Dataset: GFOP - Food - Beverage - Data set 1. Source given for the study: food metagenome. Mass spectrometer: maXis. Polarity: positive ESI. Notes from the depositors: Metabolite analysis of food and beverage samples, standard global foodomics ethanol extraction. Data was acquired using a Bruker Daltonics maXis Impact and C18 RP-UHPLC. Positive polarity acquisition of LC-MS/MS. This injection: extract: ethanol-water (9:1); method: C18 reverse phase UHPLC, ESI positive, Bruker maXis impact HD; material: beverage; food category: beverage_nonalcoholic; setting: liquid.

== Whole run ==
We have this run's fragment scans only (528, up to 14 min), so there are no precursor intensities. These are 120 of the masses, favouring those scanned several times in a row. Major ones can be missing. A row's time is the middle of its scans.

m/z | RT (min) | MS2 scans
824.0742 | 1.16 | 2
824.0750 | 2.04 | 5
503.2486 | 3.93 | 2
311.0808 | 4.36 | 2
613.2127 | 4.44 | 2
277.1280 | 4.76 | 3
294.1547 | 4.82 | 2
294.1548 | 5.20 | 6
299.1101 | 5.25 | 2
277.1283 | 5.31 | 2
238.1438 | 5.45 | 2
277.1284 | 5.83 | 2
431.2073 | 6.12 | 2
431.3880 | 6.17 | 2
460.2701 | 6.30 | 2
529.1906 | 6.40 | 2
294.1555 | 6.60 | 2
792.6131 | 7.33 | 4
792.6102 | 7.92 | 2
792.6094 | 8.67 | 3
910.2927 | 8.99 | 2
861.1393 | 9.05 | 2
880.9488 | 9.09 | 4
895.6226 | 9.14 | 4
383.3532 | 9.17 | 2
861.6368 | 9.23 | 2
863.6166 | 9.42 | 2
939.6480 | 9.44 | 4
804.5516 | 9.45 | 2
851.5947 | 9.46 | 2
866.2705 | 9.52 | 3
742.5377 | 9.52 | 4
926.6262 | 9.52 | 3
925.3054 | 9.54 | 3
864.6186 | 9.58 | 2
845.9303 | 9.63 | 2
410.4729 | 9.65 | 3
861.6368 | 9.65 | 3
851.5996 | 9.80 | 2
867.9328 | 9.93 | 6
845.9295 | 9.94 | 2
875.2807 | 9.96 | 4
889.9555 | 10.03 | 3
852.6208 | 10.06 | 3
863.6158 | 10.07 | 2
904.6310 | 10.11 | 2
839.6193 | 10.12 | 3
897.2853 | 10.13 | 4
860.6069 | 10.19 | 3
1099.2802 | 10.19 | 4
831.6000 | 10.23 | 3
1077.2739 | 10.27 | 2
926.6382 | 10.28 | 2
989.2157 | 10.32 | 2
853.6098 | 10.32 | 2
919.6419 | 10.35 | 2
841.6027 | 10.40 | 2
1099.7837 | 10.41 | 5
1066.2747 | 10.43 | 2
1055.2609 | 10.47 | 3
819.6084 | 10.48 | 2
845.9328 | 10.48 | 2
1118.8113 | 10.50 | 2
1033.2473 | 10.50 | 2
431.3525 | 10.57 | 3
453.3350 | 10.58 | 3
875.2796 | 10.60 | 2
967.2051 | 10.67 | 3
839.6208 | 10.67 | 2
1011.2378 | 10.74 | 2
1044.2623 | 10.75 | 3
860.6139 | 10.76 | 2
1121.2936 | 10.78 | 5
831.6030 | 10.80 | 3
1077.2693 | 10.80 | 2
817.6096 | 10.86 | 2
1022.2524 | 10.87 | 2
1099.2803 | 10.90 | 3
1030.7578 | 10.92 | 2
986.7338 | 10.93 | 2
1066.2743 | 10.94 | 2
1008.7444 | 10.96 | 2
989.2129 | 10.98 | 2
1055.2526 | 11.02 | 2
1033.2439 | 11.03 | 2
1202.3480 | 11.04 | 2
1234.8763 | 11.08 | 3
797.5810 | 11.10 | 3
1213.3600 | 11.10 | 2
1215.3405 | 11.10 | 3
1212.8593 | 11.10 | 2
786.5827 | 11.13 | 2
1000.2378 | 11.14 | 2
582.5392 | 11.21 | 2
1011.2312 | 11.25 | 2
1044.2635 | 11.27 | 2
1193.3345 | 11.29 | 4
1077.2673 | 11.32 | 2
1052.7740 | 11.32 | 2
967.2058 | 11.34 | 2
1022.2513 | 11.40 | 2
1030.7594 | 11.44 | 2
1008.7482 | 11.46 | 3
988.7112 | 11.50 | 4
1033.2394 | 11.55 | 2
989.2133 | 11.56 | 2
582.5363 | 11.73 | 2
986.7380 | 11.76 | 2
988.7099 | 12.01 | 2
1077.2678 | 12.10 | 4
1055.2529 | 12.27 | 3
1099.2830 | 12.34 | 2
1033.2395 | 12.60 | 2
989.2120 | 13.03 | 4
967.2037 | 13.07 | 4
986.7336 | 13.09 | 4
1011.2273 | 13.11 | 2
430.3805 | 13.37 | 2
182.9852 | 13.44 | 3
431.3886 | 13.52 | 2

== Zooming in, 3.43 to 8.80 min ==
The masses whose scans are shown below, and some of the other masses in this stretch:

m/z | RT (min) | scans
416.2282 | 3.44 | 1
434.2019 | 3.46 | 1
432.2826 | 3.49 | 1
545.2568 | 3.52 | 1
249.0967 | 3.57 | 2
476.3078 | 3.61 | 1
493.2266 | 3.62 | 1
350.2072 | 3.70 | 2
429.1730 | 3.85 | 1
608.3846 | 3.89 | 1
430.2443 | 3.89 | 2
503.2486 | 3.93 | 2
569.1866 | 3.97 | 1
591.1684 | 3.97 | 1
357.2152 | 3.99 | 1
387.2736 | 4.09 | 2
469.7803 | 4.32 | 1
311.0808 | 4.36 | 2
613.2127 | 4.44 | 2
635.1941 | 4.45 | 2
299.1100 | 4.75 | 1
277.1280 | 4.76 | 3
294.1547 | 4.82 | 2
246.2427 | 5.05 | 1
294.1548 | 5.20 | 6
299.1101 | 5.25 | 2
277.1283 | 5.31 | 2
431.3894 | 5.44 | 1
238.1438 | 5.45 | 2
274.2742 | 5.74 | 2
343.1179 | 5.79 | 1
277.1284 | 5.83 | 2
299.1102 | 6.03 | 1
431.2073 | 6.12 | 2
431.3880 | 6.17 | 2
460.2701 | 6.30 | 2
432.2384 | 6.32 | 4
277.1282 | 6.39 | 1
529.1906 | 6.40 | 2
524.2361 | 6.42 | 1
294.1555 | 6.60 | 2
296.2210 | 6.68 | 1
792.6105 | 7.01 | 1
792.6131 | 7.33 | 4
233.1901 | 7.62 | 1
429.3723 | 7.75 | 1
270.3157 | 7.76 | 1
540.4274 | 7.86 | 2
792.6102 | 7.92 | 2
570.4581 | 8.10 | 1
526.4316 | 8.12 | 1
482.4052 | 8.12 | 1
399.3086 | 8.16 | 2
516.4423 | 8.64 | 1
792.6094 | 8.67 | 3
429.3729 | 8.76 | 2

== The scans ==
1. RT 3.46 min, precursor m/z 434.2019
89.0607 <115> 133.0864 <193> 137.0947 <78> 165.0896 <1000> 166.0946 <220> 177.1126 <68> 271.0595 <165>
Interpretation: Ion formula C19H32NO10+; adduct and structure open. A better scan would help confirm this.

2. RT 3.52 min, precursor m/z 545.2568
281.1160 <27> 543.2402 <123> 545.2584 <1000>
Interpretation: Best ion formula, uncertain: C24H42NaO12+.

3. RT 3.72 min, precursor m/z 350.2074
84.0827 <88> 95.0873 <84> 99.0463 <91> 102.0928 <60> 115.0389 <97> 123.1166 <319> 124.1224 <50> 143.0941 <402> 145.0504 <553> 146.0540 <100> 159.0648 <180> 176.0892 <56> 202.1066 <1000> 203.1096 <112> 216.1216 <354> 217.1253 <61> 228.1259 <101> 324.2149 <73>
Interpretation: [M+H]+ of C18H27N3O4; a weak lead is Ile-Ala-Phe, CCC(C)C(N)C(=O)NC(C)C(=O)NC(Cc1ccccc1)C(=O)O or something close to it. Confidence 0.67. Likely class: Polypeptides. A better scan would help confirm this.
Peak assignments:
  115.0389 C5H7O3+
  123.1166 C9H15+
  145.0504 C6H9O4+
  159.0648 C7H11O4+
  202.1066 C9H16NO4+
  228.1259 C14H16N2O+•

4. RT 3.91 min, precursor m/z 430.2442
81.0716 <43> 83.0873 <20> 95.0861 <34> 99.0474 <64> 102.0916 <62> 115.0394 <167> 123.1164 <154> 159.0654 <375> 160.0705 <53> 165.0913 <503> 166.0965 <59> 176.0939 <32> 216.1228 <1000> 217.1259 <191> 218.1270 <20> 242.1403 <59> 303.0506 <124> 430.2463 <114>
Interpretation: Likely COC(=O)CCC(=O)OCCN1C(C)(C)CC(OC(=O)CCC(=O)OC)CC1(C)C (C21H35NO8, [M+H]+). Confidence 0.76. Likely class: Carboxylic acids and derivatives.
Candidates for C21H35NO8 [M+H]+, with the chance of each:
  COC(=O)CCC(=O)OCCN1C(C)(C)CC(OC(=O)CCC(=O)OC)CC1(C)C, p=0.76
  not listed, p=0.24
Peak assignments:
  102.0916 C5H12NO+
  115.0394 C5H7O3+
  123.1164 C9H15+
  159.0654 C7H11O4+
  216.1228 C10H18NO4+
  430.2463 precursor

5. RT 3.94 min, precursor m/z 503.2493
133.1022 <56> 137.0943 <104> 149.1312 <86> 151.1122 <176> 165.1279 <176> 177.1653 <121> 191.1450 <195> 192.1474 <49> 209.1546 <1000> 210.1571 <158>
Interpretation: Ion formula C24H39O11+; adduct and structure open. Confidence 0.97. Likely class: Fatty Acyls. A better scan would help confirm this.
Peak assignments:
  151.1122 C10H15O+
  165.1279 C11H17O+
  209.1546 C13H21O2+

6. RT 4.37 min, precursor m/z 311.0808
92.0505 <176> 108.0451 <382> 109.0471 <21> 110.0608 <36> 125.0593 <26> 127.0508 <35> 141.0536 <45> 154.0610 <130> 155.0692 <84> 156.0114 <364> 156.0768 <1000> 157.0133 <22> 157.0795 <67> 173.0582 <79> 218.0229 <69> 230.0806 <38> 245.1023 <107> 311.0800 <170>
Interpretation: Likely Sulfadimethoxine, COc1cc(NS(=O)(=O)c2ccc(N)cc2)nc(OC)n1 (C12H14N4O4S, [M+H]+). Confidence 0.79. Likely class: Benzene and substituted derivatives.
Candidates for C12H14N4O4S [M+H]+, with the chance of each:
  Sulfadimethoxine, COc1cc(NS(=O)(=O)c2ccc(N)cc2)nc(OC)n1, p=0.79
  sulphamoprine, COc1cc(OC)nc(NS(=O)(=O)c2ccc(N)cc2)n1, p=0.09
  Sulfadoxine, COc1ncnc(NS(=O)(=O)c2ccc(N)cc2)c1OC, p=0.05
  not listed, p=0.07
Peak assignments:
  92.0505 C6H6N+
  108.0451 C6H6NO+
  154.0610 C6H8N3O2+
  156.0114 C6H6NO2S+
  156.0768 C6H10N3O2+
  218.0229 C6H8N3O4S+ loss of C6H7N
  311.0800 precursor

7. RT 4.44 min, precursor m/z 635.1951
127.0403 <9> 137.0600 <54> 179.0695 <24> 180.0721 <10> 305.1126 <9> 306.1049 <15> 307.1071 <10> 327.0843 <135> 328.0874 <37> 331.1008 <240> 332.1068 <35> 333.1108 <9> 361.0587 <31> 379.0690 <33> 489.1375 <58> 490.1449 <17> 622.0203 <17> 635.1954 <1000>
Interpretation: [M+Na]+ of C28H36O15; a weak lead is Neohesperidin dihydrochalcone, COc1ccc(CCC(=O)c2c(O)cc(OC3OC(CO)C(O)C(O)C3OC3OC(C)C(O)C(O)C3O)cc2O)cc1O or something close to it. Confidence 0.59. Likely class: Flavonoids.
Peak assignments:
  137.0600 C8H9O2+
  179.0695 C10H11O3+
  327.0843 C16H16NaO6+
  331.1008 C12H20NaO9+
  361.0587 C8H18NaO14+
  489.1375 C22H26NaO11+
  635.1954 precursor

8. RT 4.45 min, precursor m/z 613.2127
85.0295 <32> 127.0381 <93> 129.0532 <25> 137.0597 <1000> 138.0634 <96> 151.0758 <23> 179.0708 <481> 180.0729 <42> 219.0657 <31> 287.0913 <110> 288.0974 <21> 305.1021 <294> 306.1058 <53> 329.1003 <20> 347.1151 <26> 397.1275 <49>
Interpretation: Comes out with scan 7, and the two masses fit one molecule, C28H36O15, as [M+Na]+ there and [M+H]+ here. Putatively Neohesperidin dihydrochalcone (C28H36O15, [M+H]+): COc1ccc(CCC(=O)c2c(O)cc(OC3OC(CO)C(O)C(O)C3OC3OC(C)C(O)C(O)C3O)cc2O)cc1O Regioisomers cannot be ruled out by MS2. (Phenylpropanoids and polyketides / Flavonoids).
Peak assignments:
  137.0597 C8H9O2+
  151.0758 C9H11O2+
  179.0708 C10H11O3+
  219.0657 C12H11O4+
  287.0913 C16H15O5+
  305.1021 C16H17O6+

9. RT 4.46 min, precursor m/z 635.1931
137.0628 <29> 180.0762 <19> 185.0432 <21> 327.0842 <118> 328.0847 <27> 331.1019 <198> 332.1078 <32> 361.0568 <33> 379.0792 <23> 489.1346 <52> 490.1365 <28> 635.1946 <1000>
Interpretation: Elutes with scan 8, and together they fit one molecule, C28H36O15, as [M+H]+ there and [M+Na]+ here. [M+Na]+ of C28H36O15; a weak lead is Neohesperidin dihydrochalcone, COc1ccc(CCC(=O)c2c(O)cc(OC3OC(CO)C(O)C(O)C3OC3OC(C)C(O)C(O)C3O)cc2O)cc1O or something close to it. Confidence 0.59. Likely class: Flavonoids.
Peak assignments:
  185.0432 C6H10NaO5+
  327.0842 C16H16NaO6+
  361.0568 C17H13O9+
  379.0792 C19H16NaO7+
  635.1946 precursor

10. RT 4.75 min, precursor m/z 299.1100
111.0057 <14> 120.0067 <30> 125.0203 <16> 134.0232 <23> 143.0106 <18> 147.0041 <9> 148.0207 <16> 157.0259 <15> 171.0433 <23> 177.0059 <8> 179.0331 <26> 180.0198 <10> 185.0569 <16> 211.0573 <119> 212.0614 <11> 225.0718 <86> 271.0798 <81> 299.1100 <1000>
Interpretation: Tentatively Triethyl citrate, CCOC(=O)CC(O)(CC(=O)OCC)C(=O)OCC (C12H20O7, [M+Na]+). Confidence 0.58. Likely class: Carboxylic acids and derivatives.
Candidates for C12H20O7 [M+Na]+, with the chance of each:
  Triethyl citrate, CCOC(=O)CC(O)(CC(=O)OCC)C(=O)OCC, p=0.58
  not listed, p=0.42
Peak assignments:
  111.0057 C3H4NaO3+
  125.0203 C4H6NaO3+
  179.0331 C9H7O4+
  211.0573 C8H12NaO5+ loss of C4H8O2
  271.0798 C10H16NaO7+ loss of C2H4
  299.1100 precursor

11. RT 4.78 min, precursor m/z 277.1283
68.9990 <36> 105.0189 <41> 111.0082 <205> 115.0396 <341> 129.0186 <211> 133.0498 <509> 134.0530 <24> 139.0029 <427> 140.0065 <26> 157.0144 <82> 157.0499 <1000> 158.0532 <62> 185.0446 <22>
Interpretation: Appears at about the same time as scan 10, and together they fit one molecule, C12H20O7, as [M+Na]+ there and [M+H]+ here. Putatively Triethyl citrate (C12H20O7, [M+H]+): CCOC(=O)CC(O)(CC(=O)OCC)C(=O)OCC. Belongs to Carboxylic acids and derivatives.
Peak assignments:
  105.0189 C3H5O4+
  111.0082 C5H3O3+
  115.0396 C5H7O3+
  129.0186 C5H5O4+
  133.0498 C5H9O4+
  157.0499 C7H9O4+

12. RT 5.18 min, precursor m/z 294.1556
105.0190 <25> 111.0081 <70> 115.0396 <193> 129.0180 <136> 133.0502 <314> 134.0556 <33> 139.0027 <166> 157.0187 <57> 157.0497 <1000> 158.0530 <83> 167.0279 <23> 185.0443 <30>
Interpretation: Tentatively Triethyl citrate, CCOC(=O)CC(O)(CC(=O)OCC)C(=O)OCC (C12H20O7, [M+NH4]+). Confidence 0.64. Likely class: Carboxylic acids and derivatives.
Candidates for C12H20O7 [M+NH4]+, with the chance of each:
  Triethyl citrate, CCOC(=O)CC(O)(CC(=O)OCC)C(=O)OCC, p=0.64
  not listed, p=0.36
Peak assignments:
  111.0081 C5H3O3+
  115.0396 C5H7O3+
  129.0180 C5H5O4+
  133.0502 C5H9O4+
  157.0497 C7H9O4+

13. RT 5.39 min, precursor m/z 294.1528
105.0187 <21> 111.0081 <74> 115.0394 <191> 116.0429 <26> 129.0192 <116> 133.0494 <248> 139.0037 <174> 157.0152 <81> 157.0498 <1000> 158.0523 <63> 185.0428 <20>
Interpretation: [M+NH4]+ of C12H20O7; probably Triethyl citrate, CCOC(=O)CC(O)(CC(=O)OCC)C(=O)OCC or a near isomer. Confidence 0.89. Likely class: Carboxylic acids and derivatives.
Candidates for C12H20O7 [M+NH4]+, with the chance of each:
  Triethyl citrate, CCOC(=O)CC(O)(CC(=O)OCC)C(=O)OCC, p=0.43
  not listed, p=0.57
Peak assignments:
  111.0081 C5H3O3+
  115.0394 C5H7O3+
  129.0192 C5H5O4+
  133.0494 C5H9O4+
  157.0498 C7H9O4+

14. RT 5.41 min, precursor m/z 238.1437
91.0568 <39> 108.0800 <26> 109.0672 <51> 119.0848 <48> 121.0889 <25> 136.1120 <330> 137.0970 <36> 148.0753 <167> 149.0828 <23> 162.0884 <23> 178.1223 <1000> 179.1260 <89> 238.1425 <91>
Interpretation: Likely formula C13H19NO3 ([M+H]+, ion C13H20NO3+). Confidence 0.86.
Peak assignments:
  119.0848 C9H11+
  136.1120 C9H14N+
  148.0753 C9H10NO+ loss of C4H10O2
  178.1223 C11H16NO+ loss of C2H4O2
  238.1425 precursor

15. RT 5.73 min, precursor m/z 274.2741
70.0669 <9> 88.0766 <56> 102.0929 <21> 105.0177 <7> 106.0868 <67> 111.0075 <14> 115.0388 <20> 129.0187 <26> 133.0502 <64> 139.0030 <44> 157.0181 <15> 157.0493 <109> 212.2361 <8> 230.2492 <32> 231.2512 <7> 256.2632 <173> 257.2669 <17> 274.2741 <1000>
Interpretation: [M+H]+ of C16H35NO2; a weak lead is Lauryldiethanolamine, CCCCCCCCCCCCN(CCO)CCO or something close to it. Confidence 0.56.
Peak assignments:
  88.0766 C4H10NO+
  106.0868 C4H12NO2+
  230.2492 C14H32NO+ loss of C2H4O
  256.2632 C16H34NO+ loss of H2O
  274.2741 precursor

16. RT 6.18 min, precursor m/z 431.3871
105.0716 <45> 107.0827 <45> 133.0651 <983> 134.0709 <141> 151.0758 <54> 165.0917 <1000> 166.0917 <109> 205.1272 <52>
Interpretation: Likely formula C29H50O2 ([M+H]+, ion C29H51O2+). Confidence 0.88. Likely class: Prenol lipids. A better scan would help confirm this.
Candidates for C29H50O2 [M+H]+, with the chance of each:
  alpha-Tocopherol, Cc1c(C)c2c(c(C)c1O)CCC(C)(CCCC(C)CCCC(C)CCCC(C)C)O2, p=0.28
  COc1cc2c(c(C)c1C)OC(C)(CCCC(C)CCCC(C)CCCC(C)C)CC2, p=0.08
  2-hexadecyl-2,5,7,8-tetramethyl-3,4-dihydrochromen-6-ol, CCCCCCCCCCCCCCCCC1(C)CCc2c(C)c(O)c(C)c(C)c2O1, p=0.07
  Cc1c(C)c2c(c(C)c1O)CC(CCCC(C)CCCC(C)CCCC(C)C)C(C)O2, p=0.06
  Cc1c(C)c2c(c(C)c1O)CCC(C)(CC(C)(C)CC(C)CC(C)(C)CCC(C)C)O2, p=0.04
  not listed, p=0.47
Peak assignments:
  133.0651 C9H9O+
  151.0758 C9H11O2+

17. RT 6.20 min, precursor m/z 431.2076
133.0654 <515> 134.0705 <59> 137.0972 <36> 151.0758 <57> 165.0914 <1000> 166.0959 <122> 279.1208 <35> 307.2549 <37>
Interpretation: Likely formula C24H30O7 ([M+H]+, ion C24H31O7+). A better scan would help confirm this. Confidence 0.72.
Peak assignments:
  133.0654 C9H9O+
  151.0758 C9H11O2+

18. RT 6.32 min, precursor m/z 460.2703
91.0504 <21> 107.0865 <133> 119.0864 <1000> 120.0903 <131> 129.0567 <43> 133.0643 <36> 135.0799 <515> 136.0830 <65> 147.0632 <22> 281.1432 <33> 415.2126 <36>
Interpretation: Small ions: 119.0864 C9H11+, 107.0865 C8H11+. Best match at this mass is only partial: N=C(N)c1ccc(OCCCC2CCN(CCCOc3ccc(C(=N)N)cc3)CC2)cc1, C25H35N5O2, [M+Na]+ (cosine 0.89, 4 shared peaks).

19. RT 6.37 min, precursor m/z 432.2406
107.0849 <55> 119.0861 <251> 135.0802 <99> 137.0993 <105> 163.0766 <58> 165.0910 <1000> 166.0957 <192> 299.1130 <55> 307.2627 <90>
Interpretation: Best ion formula, uncertain: C24H34NO6+. Confidence 0.73.
Peak assignments:
  107.0849 C8H11+
  119.0861 C9H11+
  135.0802 C9H11O+

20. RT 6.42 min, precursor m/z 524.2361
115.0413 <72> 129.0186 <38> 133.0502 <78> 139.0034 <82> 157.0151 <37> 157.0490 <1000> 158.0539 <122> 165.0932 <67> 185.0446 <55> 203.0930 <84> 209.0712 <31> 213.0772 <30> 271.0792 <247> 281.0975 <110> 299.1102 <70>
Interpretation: Likely formula C22H34O13 ([M+NH4]+, ion C22H38NO13+). This ion alone may not settle the call. Confidence 0.75.
Peak assignments:
  133.0502 C5H9O4+
  157.0490 C7H9O4+
  185.0446 C8H9O5+
  281.0975 C21H13O+

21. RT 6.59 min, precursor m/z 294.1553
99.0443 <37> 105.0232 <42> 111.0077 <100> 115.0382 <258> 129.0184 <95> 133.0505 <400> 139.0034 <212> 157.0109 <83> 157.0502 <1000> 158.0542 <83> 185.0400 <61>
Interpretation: [M+NH4]+ of C12H20O7; probably Triethyl citrate, CCOC(=O)CC(O)(CC(=O)OCC)C(=O)OCC or a near isomer. Confidence 0.75. Likely class: Carboxylic acids and derivatives.
Candidates for C12H20O7 [M+NH4]+, with the chance of each:
  Triethyl citrate, CCOC(=O)CC(O)(CC(=O)OCC)C(=O)OCC, p=0.43
  not listed, p=0.57
Peak assignments:
  111.0077 C5H3O3+
  115.0382 C5H7O3+
  129.0184 C5H5O4+
  133.0505 C5H9O4+
  157.0502 C7H9O4+

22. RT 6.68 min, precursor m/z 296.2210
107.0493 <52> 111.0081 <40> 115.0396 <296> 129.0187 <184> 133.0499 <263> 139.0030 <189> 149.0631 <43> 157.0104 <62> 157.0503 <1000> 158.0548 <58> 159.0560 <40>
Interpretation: Small ions: 115.0396 C5H7O3+, 107.0493 C7H7O+.

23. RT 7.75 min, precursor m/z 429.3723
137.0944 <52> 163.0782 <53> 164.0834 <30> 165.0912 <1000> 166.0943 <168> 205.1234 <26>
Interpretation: Likely formula C29H48O2 ([M+H]+, ion C29H49O2+). Confidence 0.85. Likely class: Prenol lipids.
Candidates for C29H48O2 [M+H]+, with the chance of each:
  Cc1c(C)c2c(c(C)c1O)CCC(C)(C=CCC(C)CCCC(C)CCCC(C)C)O2, p=0.19
  Cc1c(C)c2c(c(C)c1O)CCC(C)(CCCC(C)CCCC(C)CCC1CC1C)O2, p=0.05
  C=C(C)C(CCC(C)CCCC(C)C)CCC1(C)CCc2c(C)c(O)c(C)c(C)c2O1, p=0.04
  CCCCCCCCCCCCCC=CCC1(C)CCc2c(C)c(O)c(C)c(C)c2O1, p=0.03
  not listed, p=0.69

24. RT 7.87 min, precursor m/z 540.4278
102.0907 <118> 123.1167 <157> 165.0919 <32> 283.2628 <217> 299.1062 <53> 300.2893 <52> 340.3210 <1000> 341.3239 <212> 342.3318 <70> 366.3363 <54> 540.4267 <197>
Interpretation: Likely formula C31H57NO6 ([M+H]+, ion C31H58NO6+). Confidence 0.81. Likely class: Fatty Acyls.
Candidates for C31H57NO6 [M+H]+, with the chance of each:
  CCCCCCCCCCCCCCCC(=O)OCCN1C(C)(C)CC(OC(=O)CCC(=O)O)CC1(C)C (in silico), p=0.23
  not listed, p=0.77
Peak assignments:
  102.0907 C5H12NO+
  123.1167 C9H15+
  283.2628 C18H35O2+
  300.2893 C18H38NO2+
  340.3210 C21H42NO2+
  366.3363 C23H44NO2+
  540.4267 precursor

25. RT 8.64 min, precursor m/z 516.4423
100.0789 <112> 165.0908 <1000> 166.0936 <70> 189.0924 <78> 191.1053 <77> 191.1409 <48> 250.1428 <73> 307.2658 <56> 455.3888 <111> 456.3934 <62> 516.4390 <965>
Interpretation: Ranked ion formulas (unconfirmed): C33H58NO3+, score 0.72. If right, neutral C33H57NO3, [M+H]+. Assuming C33H58NO3+: fragments: 455.3888 C31H51O2+, 250.1428 C14H20NO3+.

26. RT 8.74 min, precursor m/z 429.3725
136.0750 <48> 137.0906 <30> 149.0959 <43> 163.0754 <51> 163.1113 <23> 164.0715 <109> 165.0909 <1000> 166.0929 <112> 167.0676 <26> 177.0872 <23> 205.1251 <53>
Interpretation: Ion formula C29H49O2+; adduct and structure open. Confidence 0.94. Likely class: Prenol lipids. A better scan would help confirm this.
Peak assignments:
  149.0959 C10H13O+
  163.0754 C10H11O2+

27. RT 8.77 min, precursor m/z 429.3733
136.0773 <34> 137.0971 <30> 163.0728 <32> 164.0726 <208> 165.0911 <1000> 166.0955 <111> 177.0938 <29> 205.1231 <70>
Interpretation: Ion formula C29H49O2+; adduct and structure open. Confidence 0.94. Likely class: Prenol lipids. A better scan would help confirm this.
Peak assignments:
  205.1231 C13H17O2+

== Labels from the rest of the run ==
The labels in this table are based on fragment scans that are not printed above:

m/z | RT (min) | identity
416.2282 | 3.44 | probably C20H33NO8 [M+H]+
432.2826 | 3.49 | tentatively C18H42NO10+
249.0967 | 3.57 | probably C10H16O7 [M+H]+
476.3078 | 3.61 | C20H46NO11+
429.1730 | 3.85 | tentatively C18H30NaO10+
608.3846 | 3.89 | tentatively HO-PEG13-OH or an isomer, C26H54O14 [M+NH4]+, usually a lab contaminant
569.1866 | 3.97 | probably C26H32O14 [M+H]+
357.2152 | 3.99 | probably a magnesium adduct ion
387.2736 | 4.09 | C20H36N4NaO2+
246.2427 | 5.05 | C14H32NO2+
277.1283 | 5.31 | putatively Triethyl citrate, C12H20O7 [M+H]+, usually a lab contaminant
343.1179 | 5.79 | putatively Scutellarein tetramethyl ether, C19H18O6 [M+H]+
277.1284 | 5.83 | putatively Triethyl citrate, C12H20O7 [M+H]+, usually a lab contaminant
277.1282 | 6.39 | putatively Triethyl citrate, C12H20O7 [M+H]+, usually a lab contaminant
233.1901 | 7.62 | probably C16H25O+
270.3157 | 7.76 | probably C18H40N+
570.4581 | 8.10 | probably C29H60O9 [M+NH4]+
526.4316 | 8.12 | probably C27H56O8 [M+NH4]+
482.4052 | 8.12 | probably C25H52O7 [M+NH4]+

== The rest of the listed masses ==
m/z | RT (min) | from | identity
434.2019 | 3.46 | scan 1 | probably C19H32NO10+
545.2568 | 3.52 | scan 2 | tentatively C24H42NaO12+
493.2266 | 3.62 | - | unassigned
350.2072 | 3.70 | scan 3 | tentatively Ile-Ala-Phe or an isomer, C18H27N3O4 [M+H]+
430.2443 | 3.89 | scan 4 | likely COC(=O)CCC(=O)OCCN1C(C)(C)CC(OC(=O)CCC(=O)OC)CC1(C)C, C21H35NO8 [M+H]+, usually a lab contaminant
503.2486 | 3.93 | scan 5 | probably C24H39O11+
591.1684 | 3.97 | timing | probably [M+Na]+ of the molecule that gives 569.1866 (C26H32O14)
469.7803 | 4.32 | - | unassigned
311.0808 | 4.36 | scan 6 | likely Sulfadimethoxine, C12H14N4O4S [M+H]+, often an added standard
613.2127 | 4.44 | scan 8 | putatively Neohesperidin dihydrochalcone or an isomer, C28H36O15 [M+H]+
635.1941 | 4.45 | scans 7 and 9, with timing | probably [M+Na]+ of the molecule that gives 613.2127 (putatively Neohesperidin dihydrochalcone or an isomer)
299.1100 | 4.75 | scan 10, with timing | probably [M+Na]+ of the molecule that gives 277.1280 (putatively Triethyl citrate), usually a lab contaminant
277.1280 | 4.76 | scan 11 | putatively Triethyl citrate, C12H20O7 [M+H]+, usually a lab contaminant
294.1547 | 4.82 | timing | probably [M+NH4]+ of the molecule that gives 277.1280 (putatively Triethyl citrate), usually a lab contaminant
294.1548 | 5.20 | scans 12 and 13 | likely Triethyl citrate or an isomer, C12H20O7 [M+NH4]+, usually a lab contaminant
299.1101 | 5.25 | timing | probably [M+Na]+ of the molecule that gives 294.1548 (likely Triethyl citrate or an isomer), usually a lab contaminant
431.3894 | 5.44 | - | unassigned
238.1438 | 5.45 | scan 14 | probably C13H19NO3 [M+H]+
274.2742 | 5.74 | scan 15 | tentatively Lauryldiethanolamine or an isomer, C16H35NO2 [M+H]+, usually a lab contaminant
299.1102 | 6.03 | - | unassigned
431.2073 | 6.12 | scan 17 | probably C24H30O7 [M+H]+
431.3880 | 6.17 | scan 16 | probably C29H50O2 [M+H]+
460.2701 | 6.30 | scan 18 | unassigned
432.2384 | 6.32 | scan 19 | tentatively C24H34NO6+
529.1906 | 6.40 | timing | probably [M+Na]+ of the molecule that gives 524.2361 (C22H34O13)
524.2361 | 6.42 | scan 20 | probably C22H34O13 [M+NH4]+
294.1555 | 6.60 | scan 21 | likely Triethyl citrate or an isomer, C12H20O7 [M+NH4]+, usually a lab contaminant
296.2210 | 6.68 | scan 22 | unassigned
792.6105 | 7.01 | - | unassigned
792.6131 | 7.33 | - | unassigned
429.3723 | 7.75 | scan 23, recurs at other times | probably C29H48O2 [M+H]+ (perhaps background, or a peak's tail)
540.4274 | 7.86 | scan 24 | probably C31H57NO6 [M+H]+
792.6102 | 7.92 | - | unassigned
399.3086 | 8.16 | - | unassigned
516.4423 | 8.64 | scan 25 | unassigned
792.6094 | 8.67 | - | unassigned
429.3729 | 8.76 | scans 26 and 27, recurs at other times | probably C29H49O2+ (perhaps background, or a peak's tail)

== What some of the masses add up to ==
- At 3.97 min, 2 masses probably come from one molecule, C26H32O14: 569.1866 [M+H]+ and 591.1684 [M+Na]+.
- At 4.44 min, 2 masses probably come from one molecule, putatively Neohesperidin dihydrochalcone or an isomer (C28H36O15): 613.2127 [M+H]+ and 635.1941 [M+Na]+.
- At 4.76 min, 3 masses probably come from one molecule, putatively Triethyl citrate (C12H20O7), usually a lab contaminant: 277.1280 [M+H]+, 299.1100 [M+Na]+ and 294.1547 [M+NH4]+.
- At 5.20 min, 2 masses probably come from one molecule, likely Triethyl citrate or an isomer (C12H20O7), usually a lab contaminant: 294.1548 [M+NH4]+ and 299.1101 [M+Na]+.
- At 6.42 min, 2 masses probably come from one molecule, C22H34O13: 524.2361 [M+NH4]+ and 529.1906 [M+Na]+.